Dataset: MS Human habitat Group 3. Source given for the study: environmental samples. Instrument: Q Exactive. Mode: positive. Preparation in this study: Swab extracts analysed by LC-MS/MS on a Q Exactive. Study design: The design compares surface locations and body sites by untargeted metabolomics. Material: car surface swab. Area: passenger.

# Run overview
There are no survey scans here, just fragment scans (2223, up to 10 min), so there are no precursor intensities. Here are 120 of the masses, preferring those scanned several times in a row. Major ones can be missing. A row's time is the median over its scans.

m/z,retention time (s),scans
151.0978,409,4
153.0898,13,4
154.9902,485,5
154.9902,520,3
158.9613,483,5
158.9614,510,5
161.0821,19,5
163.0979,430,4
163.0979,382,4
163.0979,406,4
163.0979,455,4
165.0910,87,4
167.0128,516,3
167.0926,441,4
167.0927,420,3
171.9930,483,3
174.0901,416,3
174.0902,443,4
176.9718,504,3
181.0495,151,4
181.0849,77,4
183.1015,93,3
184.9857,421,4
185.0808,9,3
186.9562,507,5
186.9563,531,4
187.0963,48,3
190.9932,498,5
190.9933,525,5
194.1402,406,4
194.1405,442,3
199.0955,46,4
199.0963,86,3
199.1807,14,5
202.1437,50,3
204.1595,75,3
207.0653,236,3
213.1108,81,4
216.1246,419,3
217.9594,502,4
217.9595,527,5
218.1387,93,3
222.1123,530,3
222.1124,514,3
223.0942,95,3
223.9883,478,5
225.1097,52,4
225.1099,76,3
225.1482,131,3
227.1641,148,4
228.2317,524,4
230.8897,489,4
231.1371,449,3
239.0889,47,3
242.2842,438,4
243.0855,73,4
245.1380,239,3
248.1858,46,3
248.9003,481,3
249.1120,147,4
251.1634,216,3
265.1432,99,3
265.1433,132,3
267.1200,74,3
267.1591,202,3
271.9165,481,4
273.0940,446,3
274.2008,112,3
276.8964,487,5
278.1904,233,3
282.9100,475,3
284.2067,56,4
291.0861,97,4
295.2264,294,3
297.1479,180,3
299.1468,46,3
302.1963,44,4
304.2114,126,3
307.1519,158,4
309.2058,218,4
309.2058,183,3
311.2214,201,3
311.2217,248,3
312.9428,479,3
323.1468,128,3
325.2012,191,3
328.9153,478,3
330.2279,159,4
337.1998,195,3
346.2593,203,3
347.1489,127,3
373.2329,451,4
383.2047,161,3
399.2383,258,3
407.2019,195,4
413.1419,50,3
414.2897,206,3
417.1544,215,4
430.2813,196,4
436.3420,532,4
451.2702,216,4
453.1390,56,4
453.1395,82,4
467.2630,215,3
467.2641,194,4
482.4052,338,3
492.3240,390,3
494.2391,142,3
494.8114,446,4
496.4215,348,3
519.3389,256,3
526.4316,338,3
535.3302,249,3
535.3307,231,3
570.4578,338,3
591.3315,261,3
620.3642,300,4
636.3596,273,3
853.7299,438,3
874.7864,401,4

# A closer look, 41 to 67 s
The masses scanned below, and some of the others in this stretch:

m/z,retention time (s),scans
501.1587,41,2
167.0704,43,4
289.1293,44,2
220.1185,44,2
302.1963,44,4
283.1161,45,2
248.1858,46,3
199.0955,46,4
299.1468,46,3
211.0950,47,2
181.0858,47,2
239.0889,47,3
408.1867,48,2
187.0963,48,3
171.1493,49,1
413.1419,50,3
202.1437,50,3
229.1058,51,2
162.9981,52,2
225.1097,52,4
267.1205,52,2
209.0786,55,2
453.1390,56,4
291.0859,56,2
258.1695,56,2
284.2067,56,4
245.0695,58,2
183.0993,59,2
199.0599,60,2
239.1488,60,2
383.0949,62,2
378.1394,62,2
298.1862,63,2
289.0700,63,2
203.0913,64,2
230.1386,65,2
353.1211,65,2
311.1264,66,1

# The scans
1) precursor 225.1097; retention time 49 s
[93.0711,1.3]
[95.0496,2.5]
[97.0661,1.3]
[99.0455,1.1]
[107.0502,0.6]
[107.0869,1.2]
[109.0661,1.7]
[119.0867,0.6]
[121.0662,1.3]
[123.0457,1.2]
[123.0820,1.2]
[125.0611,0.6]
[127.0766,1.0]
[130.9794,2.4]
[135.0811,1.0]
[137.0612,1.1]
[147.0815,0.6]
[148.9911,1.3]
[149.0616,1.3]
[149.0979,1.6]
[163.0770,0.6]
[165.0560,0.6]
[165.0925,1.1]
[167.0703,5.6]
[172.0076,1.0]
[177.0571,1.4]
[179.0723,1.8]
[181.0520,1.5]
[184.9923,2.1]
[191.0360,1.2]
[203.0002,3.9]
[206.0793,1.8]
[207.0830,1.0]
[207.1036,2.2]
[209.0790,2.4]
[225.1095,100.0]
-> Ion formula probably C10H18NaO4+. A better scan would help confirm this.

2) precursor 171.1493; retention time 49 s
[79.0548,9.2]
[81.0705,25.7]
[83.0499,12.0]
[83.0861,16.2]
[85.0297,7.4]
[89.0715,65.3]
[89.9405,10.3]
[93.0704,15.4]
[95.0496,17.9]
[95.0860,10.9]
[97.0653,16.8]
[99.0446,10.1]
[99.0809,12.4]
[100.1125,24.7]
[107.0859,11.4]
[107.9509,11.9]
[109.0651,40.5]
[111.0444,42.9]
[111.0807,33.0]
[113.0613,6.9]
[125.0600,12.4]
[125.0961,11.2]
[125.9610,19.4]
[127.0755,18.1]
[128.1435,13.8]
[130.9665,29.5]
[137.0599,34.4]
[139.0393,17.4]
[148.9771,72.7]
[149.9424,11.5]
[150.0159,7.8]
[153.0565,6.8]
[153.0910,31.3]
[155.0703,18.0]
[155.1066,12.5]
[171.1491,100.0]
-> Composition C9H19N2O+; not identified further. A better scan would help confirm this. Much of the strong signal is not assigned to this ion.

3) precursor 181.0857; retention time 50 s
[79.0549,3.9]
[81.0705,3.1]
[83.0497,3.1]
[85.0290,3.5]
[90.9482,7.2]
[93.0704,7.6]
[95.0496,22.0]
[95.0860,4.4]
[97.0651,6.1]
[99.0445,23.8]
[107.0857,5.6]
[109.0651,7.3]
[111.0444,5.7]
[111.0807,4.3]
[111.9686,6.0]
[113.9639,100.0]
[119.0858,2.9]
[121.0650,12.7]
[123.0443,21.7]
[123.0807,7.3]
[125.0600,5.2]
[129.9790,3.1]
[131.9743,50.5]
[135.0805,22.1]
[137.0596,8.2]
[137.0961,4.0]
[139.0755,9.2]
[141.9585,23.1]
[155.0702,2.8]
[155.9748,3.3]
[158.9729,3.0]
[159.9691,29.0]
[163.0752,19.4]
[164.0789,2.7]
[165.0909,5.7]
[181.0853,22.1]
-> Ion formula probably C10H13O3+. Much of the strong signal is not assigned to this ion.

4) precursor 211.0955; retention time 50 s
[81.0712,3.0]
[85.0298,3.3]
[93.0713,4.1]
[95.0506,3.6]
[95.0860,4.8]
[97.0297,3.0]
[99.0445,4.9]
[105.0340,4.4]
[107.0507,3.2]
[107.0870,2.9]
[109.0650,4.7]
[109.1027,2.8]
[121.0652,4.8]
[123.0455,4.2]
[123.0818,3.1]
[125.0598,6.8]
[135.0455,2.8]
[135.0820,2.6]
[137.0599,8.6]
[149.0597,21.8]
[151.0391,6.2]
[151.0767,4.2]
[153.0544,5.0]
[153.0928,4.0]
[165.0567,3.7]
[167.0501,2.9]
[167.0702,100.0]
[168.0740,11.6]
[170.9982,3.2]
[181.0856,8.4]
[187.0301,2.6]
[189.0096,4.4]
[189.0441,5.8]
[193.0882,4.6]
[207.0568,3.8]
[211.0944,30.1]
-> Ion formula probably C11H15O4+. A better scan would help confirm this. Estimated probability 0.76.
Assigned peaks:
95.0860 = C7H11+
99.0445 = C5H7O2+
105.0340 = C7H5O+
109.0650 = C7H9O+
121.0652 = C8H9O+ (loss of C3H6O3)
125.0598 = C7H9O2+ (loss of C4H6O2)
137.0599 = C8H9O2+ (loss of C3H6O2)
149.0597 = C9H9O2+ (loss of C2H6O2)
151.0391 = C8H7O3+ (loss of C3H8O)
153.0544 = C8H9O3+ (loss of C3H6O)
167.0702 = C9H11O3+ (loss of C2H4O)
181.0856 = C10H13O3+ (loss of CH2O)

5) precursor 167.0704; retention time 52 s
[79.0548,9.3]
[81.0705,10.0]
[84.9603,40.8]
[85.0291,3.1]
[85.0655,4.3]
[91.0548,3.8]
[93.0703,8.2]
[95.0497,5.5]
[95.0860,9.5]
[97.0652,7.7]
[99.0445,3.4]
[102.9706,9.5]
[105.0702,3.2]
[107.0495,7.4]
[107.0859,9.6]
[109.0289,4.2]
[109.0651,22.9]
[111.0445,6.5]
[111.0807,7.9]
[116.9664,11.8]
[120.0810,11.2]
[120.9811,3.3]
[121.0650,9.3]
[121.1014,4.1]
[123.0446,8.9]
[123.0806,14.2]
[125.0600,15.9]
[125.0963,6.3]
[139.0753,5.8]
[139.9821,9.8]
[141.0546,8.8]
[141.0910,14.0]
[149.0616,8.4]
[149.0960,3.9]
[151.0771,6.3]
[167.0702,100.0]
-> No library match. No confident formula. Neutral losses: C2H2O to 125.0600, CH2O2 to 121.0650, C2H2O3 to 93.0703, C3H2O3 to 81.0705. Low-mass fragments fit 141.0546 C7H9O3+, 125.0600 C7H9O2+, 123.0446 C7H7O2+, 121.0650 C8H9O+, 111.0807 C7H11O+, 111.0445 C6H7O2+, 109.0651 C7H9O+, 109.0289 C6H5O2+, 107.0859 C8H11+, 107.0495 C7H7O+, 105.0702 C8H9+, 99.0445 C5H7O2+, 97.0652 C6H9O+, 95.0860 C7H11+, 95.0497 C6H7O+, 93.0703 C7H9+, 91.0548 C7H7+, 85.0655 C5H9O+, 85.0291 C4H5O2+, 81.0705 C6H9+, 79.0548 C6H7+.

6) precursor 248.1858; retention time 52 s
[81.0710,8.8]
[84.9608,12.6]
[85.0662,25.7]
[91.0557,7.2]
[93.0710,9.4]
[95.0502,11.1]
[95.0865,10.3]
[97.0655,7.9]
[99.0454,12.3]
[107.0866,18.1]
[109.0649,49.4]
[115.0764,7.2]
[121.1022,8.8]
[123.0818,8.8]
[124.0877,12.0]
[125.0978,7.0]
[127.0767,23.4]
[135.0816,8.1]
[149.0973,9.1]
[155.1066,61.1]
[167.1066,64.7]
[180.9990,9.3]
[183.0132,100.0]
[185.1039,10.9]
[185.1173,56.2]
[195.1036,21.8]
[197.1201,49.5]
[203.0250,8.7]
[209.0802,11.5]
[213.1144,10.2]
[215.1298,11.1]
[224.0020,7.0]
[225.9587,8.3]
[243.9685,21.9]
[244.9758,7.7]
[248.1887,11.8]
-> C12H26NO4+; most likely C12H22O4 as [M+NH4]+. No structure assigned.

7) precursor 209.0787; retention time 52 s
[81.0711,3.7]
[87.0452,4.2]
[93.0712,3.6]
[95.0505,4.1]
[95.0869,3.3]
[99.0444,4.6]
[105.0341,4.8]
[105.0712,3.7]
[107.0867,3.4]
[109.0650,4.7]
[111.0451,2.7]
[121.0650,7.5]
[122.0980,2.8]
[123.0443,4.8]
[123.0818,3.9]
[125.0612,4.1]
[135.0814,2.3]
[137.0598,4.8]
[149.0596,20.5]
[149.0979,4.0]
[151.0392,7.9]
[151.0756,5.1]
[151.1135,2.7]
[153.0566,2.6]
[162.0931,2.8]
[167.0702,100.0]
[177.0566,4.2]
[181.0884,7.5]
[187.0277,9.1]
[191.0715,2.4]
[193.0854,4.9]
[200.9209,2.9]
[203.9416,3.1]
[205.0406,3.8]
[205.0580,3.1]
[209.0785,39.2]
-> C9H14NaO4+; most likely C9H14O4 as [M+Na]+. No structure assigned. A better scan would help confirm this. Estimated probability 0.72.
Assigned peaks:
99.0444 = C5H7O2+
105.0341 = C7H5O+
109.0650 = C7H9O+
121.0650 = C8H9O+
123.0443 = C7H7O2+
137.0598 = C8H9O2+
149.0596 = C9H9O2+
151.0756 = C9H11O2+
167.0702 = C9H11O3+
209.0785 = C9H14NaO4+ (precursor)

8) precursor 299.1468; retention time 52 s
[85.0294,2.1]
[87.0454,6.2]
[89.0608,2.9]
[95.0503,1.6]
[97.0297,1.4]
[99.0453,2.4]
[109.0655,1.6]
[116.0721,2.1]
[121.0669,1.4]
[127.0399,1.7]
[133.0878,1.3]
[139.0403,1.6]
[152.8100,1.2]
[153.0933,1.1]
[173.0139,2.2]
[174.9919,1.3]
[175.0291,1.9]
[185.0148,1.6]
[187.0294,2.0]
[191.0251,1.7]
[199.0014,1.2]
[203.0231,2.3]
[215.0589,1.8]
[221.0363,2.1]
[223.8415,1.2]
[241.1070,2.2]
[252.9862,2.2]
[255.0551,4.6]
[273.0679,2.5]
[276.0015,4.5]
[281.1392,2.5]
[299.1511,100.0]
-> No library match. No confident formula. Low-mass fragments fit 109.0655 C7H9O+.

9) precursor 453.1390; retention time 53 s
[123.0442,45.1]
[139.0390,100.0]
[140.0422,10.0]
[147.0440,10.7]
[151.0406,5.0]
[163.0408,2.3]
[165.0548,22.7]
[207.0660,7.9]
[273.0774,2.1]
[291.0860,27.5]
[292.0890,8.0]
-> [M+H]+ of C21H24O11; a weak lead is Catechin 7-O-glucopyranoside, OCC1OC(Oc2cc(O)c3c(c2)OC(c2ccc(O)c(O)c2)C(O)C3)C(O)C(O)C1O or something close to it. Estimated probability 0.50. Likely class: Flavonoids.
Assigned peaks:
123.0442 = C7H7O2+
139.0390 = C7H7O3+
147.0440 = C9H7O2+
165.0548 = C9H9O3+
207.0660 = C11H11O4+
291.0860 = C15H15O6+

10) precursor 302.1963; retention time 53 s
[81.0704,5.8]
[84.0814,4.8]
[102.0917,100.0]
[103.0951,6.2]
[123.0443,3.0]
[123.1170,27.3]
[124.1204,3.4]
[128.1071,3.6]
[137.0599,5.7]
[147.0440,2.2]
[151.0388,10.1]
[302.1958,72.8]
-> Likely CC1(C)CC(OC(=O)CCC(=O)O)CC(C)(C)N1CCO (C15H27NO5, [M+H]+). Estimated probability 0.71.
Assigned peaks:
81.0704 = C6H9+
84.0814 = C5H10N+ tetrahydropyridinium (piperidine type)
102.0917 = C5H12NO+
123.1170 = C9H15+
137.0599 = C8H9O2+
151.0388 = C8H7O3+
302.1958 = C15H28NO5+ (precursor)
Structure candidates for C15H27NO5 [M+H]+, most likely first:
CC1(C)CC(OC(=O)CCC(=O)O)CC(C)(C)N1CCO (71%)
none of these (29%)

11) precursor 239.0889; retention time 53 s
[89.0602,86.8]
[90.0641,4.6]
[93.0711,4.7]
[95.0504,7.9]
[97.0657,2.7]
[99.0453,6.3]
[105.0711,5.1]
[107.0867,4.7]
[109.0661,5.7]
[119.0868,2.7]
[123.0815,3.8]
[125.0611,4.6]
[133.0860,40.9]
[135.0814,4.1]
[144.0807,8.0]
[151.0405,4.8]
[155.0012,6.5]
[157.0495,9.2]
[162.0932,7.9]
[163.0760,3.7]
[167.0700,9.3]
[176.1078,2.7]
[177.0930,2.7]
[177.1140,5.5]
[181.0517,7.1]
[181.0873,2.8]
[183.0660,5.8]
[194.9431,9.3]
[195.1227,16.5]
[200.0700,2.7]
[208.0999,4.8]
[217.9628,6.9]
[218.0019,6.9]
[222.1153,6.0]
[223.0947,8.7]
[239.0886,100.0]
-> Ion formula probably C10H16NaO5+. Another ion of the same compound would help confirm this. Estimated probability 0.84.
Assigned peaks:
89.0602 = C4H9O2+
105.0711 = C8H9+
107.0867 = C8H11+
133.0860 = C6H13O3+
157.0495 = C7H9O4+ (loss of C3H7NaO)
163.0760 = C10H11O2+
167.0700 = C9H11O3+
183.0660 = C9H11O4+
239.0886 = C10H16NaO5+ (precursor)

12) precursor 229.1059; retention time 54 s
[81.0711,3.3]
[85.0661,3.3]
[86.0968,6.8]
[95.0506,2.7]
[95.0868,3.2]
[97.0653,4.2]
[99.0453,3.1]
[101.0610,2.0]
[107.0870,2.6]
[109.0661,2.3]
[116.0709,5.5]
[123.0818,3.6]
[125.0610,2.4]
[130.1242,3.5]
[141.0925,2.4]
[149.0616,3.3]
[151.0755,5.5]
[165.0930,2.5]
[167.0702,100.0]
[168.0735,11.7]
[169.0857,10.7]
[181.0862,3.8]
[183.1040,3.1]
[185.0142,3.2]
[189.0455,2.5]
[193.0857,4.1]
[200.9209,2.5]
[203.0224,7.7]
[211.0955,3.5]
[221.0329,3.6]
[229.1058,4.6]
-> C11H17O5+; most likely C11H16O5 as [M+H]+. No structure assigned. A better scan would help confirm this. Estimated probability 0.86.
Assigned peaks:
97.0653 = C6H9O+
151.0755 = C9H11O2+ (loss of C2H6O3)
167.0702 = C9H11O3+ (loss of C2H6O2)
169.0857 = C9H13O3+ (loss of C2H4O2)
193.0857 = C11H13O3+ (loss of 2 H2O)
229.1058 = C11H17O5+ (precursor)

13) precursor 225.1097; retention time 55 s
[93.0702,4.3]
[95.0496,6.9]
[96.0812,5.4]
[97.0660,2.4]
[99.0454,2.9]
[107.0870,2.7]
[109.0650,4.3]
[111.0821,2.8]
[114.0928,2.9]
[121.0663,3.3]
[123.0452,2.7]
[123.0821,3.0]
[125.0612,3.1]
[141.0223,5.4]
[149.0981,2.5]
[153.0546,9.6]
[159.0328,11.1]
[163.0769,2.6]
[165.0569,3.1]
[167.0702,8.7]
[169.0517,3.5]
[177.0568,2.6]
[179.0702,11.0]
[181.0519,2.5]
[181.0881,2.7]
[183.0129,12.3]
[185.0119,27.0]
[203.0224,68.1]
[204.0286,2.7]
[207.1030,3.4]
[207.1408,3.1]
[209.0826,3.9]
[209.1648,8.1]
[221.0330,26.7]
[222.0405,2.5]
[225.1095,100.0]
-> C10H18NaO4+; most likely C10H18O4 as [M+Na]+. No structure assigned. Much of the strong signal is not assigned to this ion.

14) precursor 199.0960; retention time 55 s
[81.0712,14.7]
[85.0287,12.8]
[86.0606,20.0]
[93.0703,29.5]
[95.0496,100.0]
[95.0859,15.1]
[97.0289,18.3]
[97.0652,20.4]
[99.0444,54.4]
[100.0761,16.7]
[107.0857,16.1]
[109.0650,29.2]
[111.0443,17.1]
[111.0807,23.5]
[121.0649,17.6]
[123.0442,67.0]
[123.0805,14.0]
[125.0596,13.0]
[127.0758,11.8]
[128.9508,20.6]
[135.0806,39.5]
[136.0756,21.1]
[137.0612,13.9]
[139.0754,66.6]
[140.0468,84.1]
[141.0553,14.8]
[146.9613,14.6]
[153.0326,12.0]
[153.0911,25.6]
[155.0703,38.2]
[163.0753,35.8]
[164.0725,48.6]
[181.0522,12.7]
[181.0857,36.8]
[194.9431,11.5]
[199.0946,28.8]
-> C10H15O4+; most likely C10H14O4 as [M+H]+. No structure assigned. A better scan would help confirm this. Estimated probability 0.84.
Assigned peaks:
85.0287 = C4H5O2+
93.0703 = C7H9+
95.0496 = C6H7O+
95.0859 = C7H11+
97.0289 = C5H5O2+
97.0652 = C6H9O+
99.0444 = C5H7O2+
107.0857 = C8H11+ (loss of C2H4O4)
109.0650 = C7H9O+ (loss of C3H6O3)
111.0443 = C6H7O2+ (loss of C4H8O2)
111.0807 = C7H11O+ (loss of C3H4O3)
121.0649 = C8H9O+ (loss of C2H6O3)
123.0442 = C7H7O2+ (loss of C3H8O2)
125.0596 = C7H9O2+ (loss of C3H6O2)
127.0758 = C7H11O2+ (loss of C3H4O2)
139.0754 = C8H11O2+ (loss of C2H4O2)
140.0468 = C7H8O3+•
141.0553 = C7H9O3+ (loss of C3H6O)
153.0911 = C9H13O2+ (loss of CH2O2)
155.0703 = C8H11O3+ (loss of C2H4O)
163.0753 = C10H11O2+ (loss of 2 H2O)
181.0857 = C10H13O3+ (loss of H2O)
199.0946 = C10H15O4+ (precursor)

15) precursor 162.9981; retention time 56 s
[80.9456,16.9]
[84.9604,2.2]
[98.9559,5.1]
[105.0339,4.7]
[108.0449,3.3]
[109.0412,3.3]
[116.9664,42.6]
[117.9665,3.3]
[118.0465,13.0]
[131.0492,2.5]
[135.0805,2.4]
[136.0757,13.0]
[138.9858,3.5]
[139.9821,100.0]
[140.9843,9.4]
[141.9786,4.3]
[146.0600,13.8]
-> Reads as inorganic or metal-containing ion. Estimated probability 0.80.

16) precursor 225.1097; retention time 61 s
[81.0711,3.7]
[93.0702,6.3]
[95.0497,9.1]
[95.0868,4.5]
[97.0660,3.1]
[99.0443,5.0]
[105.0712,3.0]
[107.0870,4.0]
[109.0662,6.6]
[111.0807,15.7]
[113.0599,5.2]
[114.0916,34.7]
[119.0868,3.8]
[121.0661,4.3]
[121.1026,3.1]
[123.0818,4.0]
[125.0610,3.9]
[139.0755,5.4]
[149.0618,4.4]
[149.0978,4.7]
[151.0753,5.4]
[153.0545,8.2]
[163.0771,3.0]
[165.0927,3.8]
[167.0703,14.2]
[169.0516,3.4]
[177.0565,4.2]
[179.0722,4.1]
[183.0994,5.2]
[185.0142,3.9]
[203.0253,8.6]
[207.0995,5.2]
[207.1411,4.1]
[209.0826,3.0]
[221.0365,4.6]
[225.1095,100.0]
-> Ion formula probably C10H18NaO4+.

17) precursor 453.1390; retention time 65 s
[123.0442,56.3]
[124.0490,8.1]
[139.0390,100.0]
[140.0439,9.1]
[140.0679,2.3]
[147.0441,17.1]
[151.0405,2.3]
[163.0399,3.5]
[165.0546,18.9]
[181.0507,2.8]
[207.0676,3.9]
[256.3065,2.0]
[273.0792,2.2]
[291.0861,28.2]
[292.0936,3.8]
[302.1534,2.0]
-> [M+H]+ of C21H24O11; a weak lead is Catechin 7-O-glucopyranoside, OCC1OC(Oc2cc(O)c3c(c2)OC(c2ccc(O)c(O)c2)C(O)C3)C(O)C(O)C1O or something close to it. Estimated probability 0.50. Likely class: Flavonoids.
Assigned peaks:
123.0442 = C7H7O2+
139.0390 = C7H7O3+
147.0441 = C9H7O2+
165.0546 = C9H9O3+
291.0861 = C15H15O6+

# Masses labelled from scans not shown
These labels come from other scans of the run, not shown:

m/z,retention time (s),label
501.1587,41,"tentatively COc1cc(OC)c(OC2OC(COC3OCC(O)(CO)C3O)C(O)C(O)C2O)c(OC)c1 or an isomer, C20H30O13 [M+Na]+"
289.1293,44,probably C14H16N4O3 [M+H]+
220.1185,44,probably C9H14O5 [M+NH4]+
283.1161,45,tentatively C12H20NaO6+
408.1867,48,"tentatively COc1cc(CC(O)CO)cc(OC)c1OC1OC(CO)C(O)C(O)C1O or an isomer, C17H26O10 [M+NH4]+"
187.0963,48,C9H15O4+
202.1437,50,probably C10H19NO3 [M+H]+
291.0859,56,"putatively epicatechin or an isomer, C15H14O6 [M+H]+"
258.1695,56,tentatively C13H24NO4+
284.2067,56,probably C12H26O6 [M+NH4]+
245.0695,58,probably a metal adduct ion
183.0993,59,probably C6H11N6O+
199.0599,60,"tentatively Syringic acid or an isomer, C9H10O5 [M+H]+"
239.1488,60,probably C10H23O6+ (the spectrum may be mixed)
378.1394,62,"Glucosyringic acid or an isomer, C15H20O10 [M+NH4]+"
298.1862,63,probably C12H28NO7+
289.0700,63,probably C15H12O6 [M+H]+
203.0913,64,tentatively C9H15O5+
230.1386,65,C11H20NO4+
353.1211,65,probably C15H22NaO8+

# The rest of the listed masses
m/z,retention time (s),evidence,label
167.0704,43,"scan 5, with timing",probably [M+H-2H2O]+ of the molecule that gives 220.1185 (C9H14O5)
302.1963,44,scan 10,"likely CC1(C)CC(OC(=O)CCC(=O)O)CC(C)(C)N1CCO, C15H27NO5 [M+H]+, usually a lab contaminant"
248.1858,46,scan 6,probably C12H22O4 [M+NH4]+
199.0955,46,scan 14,probably C10H14O4 [M+H]+
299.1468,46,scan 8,unknown
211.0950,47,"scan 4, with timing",probably [M+H-H2O]+ of the molecule that gives 229.1058 (C11H16O5)
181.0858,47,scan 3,tentatively C10H13O3+ (the spectrum may be mixed)
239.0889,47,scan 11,tentatively C10H16NaO5+
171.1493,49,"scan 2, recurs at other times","probably C9H19N2O+ (the spectrum may be mixed) (perhaps background, or a peak's tail)"
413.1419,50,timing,probably [M+Na]+ of the molecule that gives 408.1867 (tentatively COc1cc(CC(O)CO)cc(OC)c1OC1OC(CO)C(O)C(O)C1O or an isomer)
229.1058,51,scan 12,probably C11H16O5 [M+H]+
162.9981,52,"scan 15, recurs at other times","probably an inorganic or metal-containing ion (perhaps background, or a peak's tail)"
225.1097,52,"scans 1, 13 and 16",probably C10H18O4 [M+Na]+ (the spectrum may be mixed)
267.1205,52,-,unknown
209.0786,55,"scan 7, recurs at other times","probably C9H14O4 [M+Na]+ (perhaps background, or a peak's tail)"
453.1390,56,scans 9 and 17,"tentatively Catechin 7-O-glucopyranoside or an isomer, C21H24O11 [M+H]+"
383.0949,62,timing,probably [M+Na]+ of the molecule that gives 378.1394 (Glucosyringic acid or an isomer)
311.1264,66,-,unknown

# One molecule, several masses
- At 44 s, 2 masses probably come from one molecule, C9H14O5: 220.1185 [M+NH4]+ and 167.0704 [M+H-2H2O]+.
- At 48 s, 2 masses probably come from one molecule, tentatively COc1cc(CC(O)CO)cc(OC)c1OC1OC(CO)C(O)C(O)C1O or an isomer (C17H26O10): 408.1867 [M+NH4]+ and 413.1419 [M+Na]+.
- At 51 s, 2 masses probably come from one molecule, C11H16O5: 229.1058 [M+H]+ and 211.0950 [M+H-H2O]+.
- At 62 s, 2 masses probably come from one molecule, Glucosyringic acid or an isomer (C15H20O10): 378.1394 [M+NH4]+ and 383.0949 [M+Na]+.